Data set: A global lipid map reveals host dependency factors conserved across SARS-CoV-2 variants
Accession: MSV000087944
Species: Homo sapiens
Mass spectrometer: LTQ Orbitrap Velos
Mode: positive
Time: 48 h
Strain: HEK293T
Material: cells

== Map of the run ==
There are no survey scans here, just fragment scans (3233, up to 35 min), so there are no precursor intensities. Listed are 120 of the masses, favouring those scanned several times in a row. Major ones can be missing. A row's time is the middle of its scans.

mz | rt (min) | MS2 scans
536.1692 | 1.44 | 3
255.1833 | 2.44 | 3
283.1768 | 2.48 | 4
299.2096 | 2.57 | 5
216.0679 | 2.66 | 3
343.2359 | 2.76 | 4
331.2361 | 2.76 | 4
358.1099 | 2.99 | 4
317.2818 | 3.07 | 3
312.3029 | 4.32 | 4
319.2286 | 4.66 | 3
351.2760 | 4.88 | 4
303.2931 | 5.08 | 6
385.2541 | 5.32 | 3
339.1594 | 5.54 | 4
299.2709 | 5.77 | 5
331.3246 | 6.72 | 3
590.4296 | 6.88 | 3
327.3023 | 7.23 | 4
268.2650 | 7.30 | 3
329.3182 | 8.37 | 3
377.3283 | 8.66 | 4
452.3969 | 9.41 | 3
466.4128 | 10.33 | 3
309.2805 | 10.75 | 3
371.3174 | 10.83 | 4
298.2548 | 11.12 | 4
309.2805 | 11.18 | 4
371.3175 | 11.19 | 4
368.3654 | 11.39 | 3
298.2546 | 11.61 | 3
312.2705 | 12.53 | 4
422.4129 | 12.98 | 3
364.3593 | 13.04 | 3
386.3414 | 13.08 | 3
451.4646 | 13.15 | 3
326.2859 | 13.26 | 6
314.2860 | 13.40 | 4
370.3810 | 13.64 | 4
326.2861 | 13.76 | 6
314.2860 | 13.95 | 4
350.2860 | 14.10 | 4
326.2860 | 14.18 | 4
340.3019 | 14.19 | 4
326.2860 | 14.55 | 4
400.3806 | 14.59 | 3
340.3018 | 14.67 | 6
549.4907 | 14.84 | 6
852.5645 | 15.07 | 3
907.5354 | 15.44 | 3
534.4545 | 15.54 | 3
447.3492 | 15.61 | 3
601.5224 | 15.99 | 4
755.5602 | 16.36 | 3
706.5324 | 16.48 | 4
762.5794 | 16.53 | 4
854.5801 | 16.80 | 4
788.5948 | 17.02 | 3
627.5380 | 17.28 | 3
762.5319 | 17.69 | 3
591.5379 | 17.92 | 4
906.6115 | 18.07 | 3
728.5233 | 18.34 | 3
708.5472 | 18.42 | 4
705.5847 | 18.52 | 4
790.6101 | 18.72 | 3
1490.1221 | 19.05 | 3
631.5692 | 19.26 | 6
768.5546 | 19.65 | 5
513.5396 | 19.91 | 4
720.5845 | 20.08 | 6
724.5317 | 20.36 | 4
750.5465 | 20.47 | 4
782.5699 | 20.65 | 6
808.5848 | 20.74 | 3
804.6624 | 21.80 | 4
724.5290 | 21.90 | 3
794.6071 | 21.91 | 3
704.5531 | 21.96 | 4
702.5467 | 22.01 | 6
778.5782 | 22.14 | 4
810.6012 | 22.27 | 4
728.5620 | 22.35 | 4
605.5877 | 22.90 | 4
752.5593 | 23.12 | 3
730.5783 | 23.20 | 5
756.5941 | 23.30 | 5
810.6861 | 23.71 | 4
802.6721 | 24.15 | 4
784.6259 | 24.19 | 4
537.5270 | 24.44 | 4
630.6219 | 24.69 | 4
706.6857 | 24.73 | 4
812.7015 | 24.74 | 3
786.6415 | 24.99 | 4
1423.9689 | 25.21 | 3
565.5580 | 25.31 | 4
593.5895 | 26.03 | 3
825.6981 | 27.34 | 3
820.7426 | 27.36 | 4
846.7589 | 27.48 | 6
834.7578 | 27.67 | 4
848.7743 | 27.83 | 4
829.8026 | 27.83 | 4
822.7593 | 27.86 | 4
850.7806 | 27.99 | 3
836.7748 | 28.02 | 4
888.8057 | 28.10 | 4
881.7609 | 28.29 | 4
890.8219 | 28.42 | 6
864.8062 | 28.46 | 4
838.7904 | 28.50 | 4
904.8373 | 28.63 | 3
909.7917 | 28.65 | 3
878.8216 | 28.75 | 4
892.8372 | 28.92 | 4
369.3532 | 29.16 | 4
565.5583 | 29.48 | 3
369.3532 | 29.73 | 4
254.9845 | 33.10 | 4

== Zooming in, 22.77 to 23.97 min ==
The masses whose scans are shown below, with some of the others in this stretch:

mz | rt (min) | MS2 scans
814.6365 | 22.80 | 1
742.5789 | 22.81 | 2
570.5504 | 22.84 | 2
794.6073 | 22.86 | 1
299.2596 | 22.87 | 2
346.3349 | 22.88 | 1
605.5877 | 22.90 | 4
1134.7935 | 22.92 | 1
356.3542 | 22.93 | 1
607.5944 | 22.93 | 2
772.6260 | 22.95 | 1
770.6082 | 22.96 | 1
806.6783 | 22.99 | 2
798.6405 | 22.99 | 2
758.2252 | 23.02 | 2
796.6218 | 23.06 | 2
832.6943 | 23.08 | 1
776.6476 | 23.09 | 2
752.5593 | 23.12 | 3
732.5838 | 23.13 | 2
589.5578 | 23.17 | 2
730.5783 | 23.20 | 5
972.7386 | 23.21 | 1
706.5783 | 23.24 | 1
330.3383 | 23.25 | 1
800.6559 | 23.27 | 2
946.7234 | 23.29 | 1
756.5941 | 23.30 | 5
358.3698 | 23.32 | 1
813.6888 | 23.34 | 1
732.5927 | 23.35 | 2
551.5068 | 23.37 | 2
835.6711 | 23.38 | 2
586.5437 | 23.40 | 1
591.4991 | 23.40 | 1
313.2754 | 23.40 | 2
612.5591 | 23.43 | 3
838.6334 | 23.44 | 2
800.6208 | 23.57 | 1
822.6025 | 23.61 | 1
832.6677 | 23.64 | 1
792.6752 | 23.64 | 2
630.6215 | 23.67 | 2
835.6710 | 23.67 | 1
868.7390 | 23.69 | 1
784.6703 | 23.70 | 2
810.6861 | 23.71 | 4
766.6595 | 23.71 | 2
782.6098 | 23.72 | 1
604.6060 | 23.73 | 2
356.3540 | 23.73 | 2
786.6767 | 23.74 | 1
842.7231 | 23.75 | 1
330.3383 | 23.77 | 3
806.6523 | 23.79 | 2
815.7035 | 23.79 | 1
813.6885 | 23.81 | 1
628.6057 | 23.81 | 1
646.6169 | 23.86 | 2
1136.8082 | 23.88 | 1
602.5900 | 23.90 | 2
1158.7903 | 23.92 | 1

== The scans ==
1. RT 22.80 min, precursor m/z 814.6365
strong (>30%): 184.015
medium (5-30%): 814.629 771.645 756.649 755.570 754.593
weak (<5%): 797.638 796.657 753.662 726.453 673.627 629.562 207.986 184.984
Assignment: Tentatively the lipid PC 38:2 (C46H89NO8P, [M]+). Confidence 0.61.
Fragment ions:
m/z 754.593 C44H83O7P+•
m/z 814.629 precursor

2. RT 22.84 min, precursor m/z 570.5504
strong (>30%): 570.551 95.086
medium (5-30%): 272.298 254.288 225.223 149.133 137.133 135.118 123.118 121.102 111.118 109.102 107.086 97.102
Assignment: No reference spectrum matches. Formula candidates: C35H72NO4+, score 0.29. Fragments with one fitting formula: 149.133 C11H17+, 137.133 C10H17+, 135.118 C10H15+, 123.118 C9H15+, 121.102 C9H13+, 111.118 C8H15+, 109.102 C8H13+, 107.086 C8H11+, 97.102 C7H13+, 95.086 C7H11+.

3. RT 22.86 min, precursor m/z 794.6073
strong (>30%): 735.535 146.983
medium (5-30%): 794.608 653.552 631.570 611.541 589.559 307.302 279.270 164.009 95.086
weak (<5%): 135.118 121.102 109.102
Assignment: Tentatively the lipid PC O-36:2 (C44H86NO7P, [M+Na]+). Confidence 0.64.
Fragment ions:
m/z 95.086 C7H11+
m/z 109.102 C8H13+
m/z 135.118 C10H15+
m/z 146.983 C2H5NaO4P+
m/z 164.009 C2H8NNaO4P+
m/z 279.270 C19H35O+
m/z 307.302 C21H39O+
m/z 589.559 C39H73O3+
m/z 631.570 C41H75O4+
m/z 735.535 C41H77NaO7P+ loss of C3H9N
m/z 794.608 precursor

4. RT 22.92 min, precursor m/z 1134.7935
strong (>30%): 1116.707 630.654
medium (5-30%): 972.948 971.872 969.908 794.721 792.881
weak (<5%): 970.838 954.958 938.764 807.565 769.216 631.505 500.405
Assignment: Tentative composition C60H112NO18+. A better scan would help confirm this.

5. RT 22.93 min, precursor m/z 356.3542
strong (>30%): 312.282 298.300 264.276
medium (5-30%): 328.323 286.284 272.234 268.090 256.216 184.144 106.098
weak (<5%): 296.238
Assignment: Likely formula C22H45NO2 ([M+H]+, ion C22H46NO2+). Some main peaks are unassigned, so the spectrum may be mixed.

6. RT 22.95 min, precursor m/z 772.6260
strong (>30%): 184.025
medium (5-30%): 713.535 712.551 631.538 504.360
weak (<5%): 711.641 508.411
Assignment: Tentative composition C44H87NO7P+.

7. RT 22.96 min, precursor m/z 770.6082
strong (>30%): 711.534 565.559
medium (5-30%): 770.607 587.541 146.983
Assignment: Likely formula C42H86NO7P ([M+Na]+, ion C42H86NNaO7P+). Confidence 0.87.
Fragment ions:
m/z 146.983 C2H5NaO4P+
m/z 565.559 C37H73O3+
m/z 587.541 C37H72NaO3+
m/z 711.534 C39H77NaO7P+ loss of C3H9N
m/z 770.607 precursor

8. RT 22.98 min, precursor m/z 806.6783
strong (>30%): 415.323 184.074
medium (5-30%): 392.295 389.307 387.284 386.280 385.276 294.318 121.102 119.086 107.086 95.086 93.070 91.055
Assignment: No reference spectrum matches. No formula scored well. Fragments with one fitting formula: 121.102 C9H13+, 119.086 C9H11+, 107.086 C8H11+, 95.086 C7H11+, 93.070 C7H9+, 91.055 C7H7+.

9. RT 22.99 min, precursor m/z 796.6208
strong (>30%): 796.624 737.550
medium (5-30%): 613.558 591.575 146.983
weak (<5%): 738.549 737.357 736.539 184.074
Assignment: Tentative composition C44H88NNaO7P+. Confidence 0.80.
Fragment ions:
m/z 146.983 C2H5NaO4P+
m/z 591.575 C39H75O3+
m/z 737.550 C41H79NaO7P+ loss of C3H9N
m/z 796.624 precursor

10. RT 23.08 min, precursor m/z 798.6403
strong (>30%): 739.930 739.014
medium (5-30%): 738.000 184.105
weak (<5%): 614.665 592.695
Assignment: Tentative composition C46H89NO7P+. Some main peaks are unassigned, so the spectrum may be mixed.

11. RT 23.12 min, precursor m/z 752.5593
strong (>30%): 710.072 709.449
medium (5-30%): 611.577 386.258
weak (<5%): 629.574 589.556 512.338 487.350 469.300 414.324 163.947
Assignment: Tentative composition C41H80NNaO7P+. A better scan would help confirm this. Some main peaks are unassigned, so the spectrum may be mixed.

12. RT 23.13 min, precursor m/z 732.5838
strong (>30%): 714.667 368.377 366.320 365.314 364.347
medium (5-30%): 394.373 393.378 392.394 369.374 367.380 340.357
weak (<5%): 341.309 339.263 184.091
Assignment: Tentative composition C41H81NO7P+. What was isolated is the M+2 isotope of that ion.

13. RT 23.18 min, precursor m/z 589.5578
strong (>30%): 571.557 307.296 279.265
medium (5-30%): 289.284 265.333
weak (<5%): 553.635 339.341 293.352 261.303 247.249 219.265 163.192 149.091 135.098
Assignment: Tentative composition C39H73O3+. A better scan would help confirm this. Some main peaks are unassigned, so the spectrum may be mixed.

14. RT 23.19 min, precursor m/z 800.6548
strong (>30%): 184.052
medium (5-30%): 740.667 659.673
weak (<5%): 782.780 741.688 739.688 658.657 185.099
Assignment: Tentatively the lipid PC O-38:2 (C46H90NO7P, [M+H]+). A better scan would help confirm this. Confidence 0.67.
Fragment ions:
m/z 659.673 C45H87O2+

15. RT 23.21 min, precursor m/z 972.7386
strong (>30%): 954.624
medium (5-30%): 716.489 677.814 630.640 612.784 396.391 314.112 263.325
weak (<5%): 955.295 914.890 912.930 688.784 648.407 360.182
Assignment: Tentative composition C54H102NO13+. A better scan would help confirm this.

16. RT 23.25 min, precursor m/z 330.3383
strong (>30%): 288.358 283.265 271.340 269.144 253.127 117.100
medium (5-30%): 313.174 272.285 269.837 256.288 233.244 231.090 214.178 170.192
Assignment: Tentative composition C20H44NO2+. Some main peaks are unassigned, so the spectrum may be mixed.

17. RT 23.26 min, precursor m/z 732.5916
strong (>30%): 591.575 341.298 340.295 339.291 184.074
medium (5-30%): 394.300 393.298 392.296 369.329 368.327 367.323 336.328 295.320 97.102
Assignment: Tentative composition C41H83NO7P+. Confidence 0.81.
Fragment ions:
m/z 97.102 C7H13+
m/z 184.074 C5H15NO4P+
m/z 336.328 C22H42NO+
m/z 339.291 C21H39O3+
m/z 367.323 C23H43O3+
m/z 591.575 C39H75O3+

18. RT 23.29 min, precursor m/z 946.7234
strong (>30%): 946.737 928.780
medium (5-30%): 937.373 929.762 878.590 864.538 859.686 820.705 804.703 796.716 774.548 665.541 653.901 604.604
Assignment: Tentative composition C52H100NO13+.

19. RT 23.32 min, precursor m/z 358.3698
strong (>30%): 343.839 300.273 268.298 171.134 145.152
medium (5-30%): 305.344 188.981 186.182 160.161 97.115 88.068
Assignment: Tentative composition C22H48NO2+.

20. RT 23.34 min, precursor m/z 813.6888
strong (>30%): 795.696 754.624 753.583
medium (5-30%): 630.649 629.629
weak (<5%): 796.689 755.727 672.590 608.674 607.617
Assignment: Tentative composition C47H94N2O6P+. A better scan would help confirm this. Some main peaks are unassigned, so the spectrum may be mixed.

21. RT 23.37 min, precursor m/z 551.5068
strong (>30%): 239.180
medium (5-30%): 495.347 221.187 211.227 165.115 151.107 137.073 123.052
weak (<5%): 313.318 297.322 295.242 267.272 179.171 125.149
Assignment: Tentative composition C35H67O4+. A better scan would help confirm this. Confidence 0.69.
Fragment ions:
m/z 239.180 C18H23+

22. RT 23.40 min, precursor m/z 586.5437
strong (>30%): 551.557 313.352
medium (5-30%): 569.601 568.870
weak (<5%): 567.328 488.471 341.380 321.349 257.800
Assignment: Tentative composition C35H72NO5+. Some main peaks are unassigned, so the spectrum may be mixed.

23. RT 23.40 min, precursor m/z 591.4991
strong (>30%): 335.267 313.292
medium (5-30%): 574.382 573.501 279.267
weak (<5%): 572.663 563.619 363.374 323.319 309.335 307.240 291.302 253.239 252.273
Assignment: The ion is C35H68NaO5+. This ion alone may not settle the call.

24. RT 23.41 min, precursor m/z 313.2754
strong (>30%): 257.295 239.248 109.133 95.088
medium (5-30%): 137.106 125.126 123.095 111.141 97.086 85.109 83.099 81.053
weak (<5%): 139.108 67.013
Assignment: The ion is C19H37O3+. A better scan would help confirm this. Some main peaks are unassigned, so the spectrum may be mixed.

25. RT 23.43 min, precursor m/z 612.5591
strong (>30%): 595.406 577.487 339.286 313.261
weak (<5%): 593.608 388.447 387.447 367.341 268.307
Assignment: The ion is C37H74NO5+. Some main peaks are unassigned, so the spectrum may be mixed.

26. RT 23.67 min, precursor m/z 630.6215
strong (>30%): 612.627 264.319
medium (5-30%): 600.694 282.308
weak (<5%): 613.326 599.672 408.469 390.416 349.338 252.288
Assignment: The ion is C42H80NO2+. A better scan would help confirm this. Some main peaks are unassigned, so the spectrum may be mixed.

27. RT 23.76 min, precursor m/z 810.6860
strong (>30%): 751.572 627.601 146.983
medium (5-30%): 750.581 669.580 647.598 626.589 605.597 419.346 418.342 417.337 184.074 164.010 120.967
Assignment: Tentative composition C48H92NO8+.

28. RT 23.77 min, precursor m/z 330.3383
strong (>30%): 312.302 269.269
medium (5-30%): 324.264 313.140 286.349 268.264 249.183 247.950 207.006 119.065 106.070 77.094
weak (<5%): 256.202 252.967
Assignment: Tentative composition C20H44NO2+.

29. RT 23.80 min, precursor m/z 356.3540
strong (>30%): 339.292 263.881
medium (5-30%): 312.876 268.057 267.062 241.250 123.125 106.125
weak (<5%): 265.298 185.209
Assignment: Tentative composition C22H46NO2+. Some main peaks are unassigned, so the spectrum may be mixed.

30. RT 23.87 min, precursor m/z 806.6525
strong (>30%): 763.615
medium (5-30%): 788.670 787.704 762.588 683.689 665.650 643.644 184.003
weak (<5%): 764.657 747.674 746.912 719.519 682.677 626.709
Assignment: Tentative composition C46H89NNaO8+. This ion alone may not settle the call.

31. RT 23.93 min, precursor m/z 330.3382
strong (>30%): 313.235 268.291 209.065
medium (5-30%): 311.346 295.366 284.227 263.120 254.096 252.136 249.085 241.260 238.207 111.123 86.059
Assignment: Tentative composition C20H44NO2+. Some main peaks are unassigned, so the spectrum may be mixed.

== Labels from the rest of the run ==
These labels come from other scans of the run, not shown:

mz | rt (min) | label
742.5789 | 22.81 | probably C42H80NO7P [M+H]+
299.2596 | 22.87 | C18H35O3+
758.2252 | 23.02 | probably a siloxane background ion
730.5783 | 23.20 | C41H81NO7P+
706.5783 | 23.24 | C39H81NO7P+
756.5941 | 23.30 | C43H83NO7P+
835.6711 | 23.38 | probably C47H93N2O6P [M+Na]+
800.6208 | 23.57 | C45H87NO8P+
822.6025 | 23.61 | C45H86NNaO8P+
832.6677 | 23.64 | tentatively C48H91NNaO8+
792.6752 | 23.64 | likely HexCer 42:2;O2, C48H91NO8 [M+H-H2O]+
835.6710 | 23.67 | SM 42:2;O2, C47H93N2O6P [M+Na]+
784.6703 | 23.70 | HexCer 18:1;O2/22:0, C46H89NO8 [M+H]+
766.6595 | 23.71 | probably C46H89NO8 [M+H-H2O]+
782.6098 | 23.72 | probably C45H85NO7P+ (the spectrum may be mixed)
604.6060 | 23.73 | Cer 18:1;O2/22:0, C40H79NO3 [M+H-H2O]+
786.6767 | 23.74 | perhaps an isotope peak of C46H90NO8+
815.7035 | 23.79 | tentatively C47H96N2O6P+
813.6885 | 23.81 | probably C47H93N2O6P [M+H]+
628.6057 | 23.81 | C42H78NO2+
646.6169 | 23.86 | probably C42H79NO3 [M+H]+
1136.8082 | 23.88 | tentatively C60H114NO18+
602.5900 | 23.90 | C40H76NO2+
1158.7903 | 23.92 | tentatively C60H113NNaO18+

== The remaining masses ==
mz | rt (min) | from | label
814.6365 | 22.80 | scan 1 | tentatively PC 38:2, C46H89NO8P [M]+
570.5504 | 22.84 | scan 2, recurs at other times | unassigned (perhaps background, or a peak's tail)
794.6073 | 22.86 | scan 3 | tentatively PC O-36:2, C44H86NO7P [M+Na]+
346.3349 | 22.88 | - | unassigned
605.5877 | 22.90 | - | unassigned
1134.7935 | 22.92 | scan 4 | tentatively C60H112NO18+
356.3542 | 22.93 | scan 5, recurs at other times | probably C22H45NO2 [M+H]+ (the spectrum may be mixed) (perhaps background, or a peak's tail)
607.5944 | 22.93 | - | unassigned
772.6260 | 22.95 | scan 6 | tentatively C44H87NO7P+
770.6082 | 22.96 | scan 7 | probably C42H86NO7P [M+Na]+
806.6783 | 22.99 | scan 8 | unassigned
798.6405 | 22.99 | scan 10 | tentatively C46H89NO7P+ (the spectrum may be mixed)
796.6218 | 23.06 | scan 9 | tentatively C44H88NNaO7P+
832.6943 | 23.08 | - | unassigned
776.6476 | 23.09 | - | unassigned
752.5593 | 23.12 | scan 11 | tentatively C41H80NNaO7P+ (the spectrum may be mixed)
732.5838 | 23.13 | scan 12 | perhaps an isotope peak of C41H81NO7P+
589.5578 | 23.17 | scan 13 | tentatively C39H73O3+ (the spectrum may be mixed)
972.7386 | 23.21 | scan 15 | tentatively C54H102NO13+
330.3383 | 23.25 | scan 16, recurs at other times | tentatively C20H44NO2+ (the spectrum may be mixed) (perhaps background, or a peak's tail)
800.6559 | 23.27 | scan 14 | tentatively PC O-38:2, C46H90NO7P [M+H]+
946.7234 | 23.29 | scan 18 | tentatively C52H100NO13+
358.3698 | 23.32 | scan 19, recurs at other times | tentatively C22H48NO2+ (perhaps background, or a peak's tail)
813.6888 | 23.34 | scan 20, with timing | probably [M+H]+ of the molecule that gives 835.6711 (C47H93N2O6P)
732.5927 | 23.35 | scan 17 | tentatively C41H83NO7P+
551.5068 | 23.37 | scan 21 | tentatively C35H67O4+
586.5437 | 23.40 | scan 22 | tentatively C35H72NO5+ (the spectrum may be mixed)
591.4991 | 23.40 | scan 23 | probably C35H68NaO5+
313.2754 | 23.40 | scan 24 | probably C19H37O3+ (the spectrum may be mixed)
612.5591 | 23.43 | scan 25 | probably C37H74NO5+ (the spectrum may be mixed)
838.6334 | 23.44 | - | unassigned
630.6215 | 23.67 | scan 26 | probably C42H80NO2+ (the spectrum may be mixed)
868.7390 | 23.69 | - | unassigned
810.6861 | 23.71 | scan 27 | tentatively C48H92NO8+
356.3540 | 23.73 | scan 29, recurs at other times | tentatively C22H46NO2+ (the spectrum may be mixed) (perhaps background, or a peak's tail)
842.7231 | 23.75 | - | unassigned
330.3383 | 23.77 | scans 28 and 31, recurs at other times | tentatively C20H44NO2+ (perhaps background, or a peak's tail)
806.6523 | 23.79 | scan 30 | tentatively C46H89NNaO8+

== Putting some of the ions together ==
- At 23.38 min, 2 masses probably come from one molecule, C47H93N2O6P: 835.6711 [M+Na]+ and 813.6888 [M+H]+.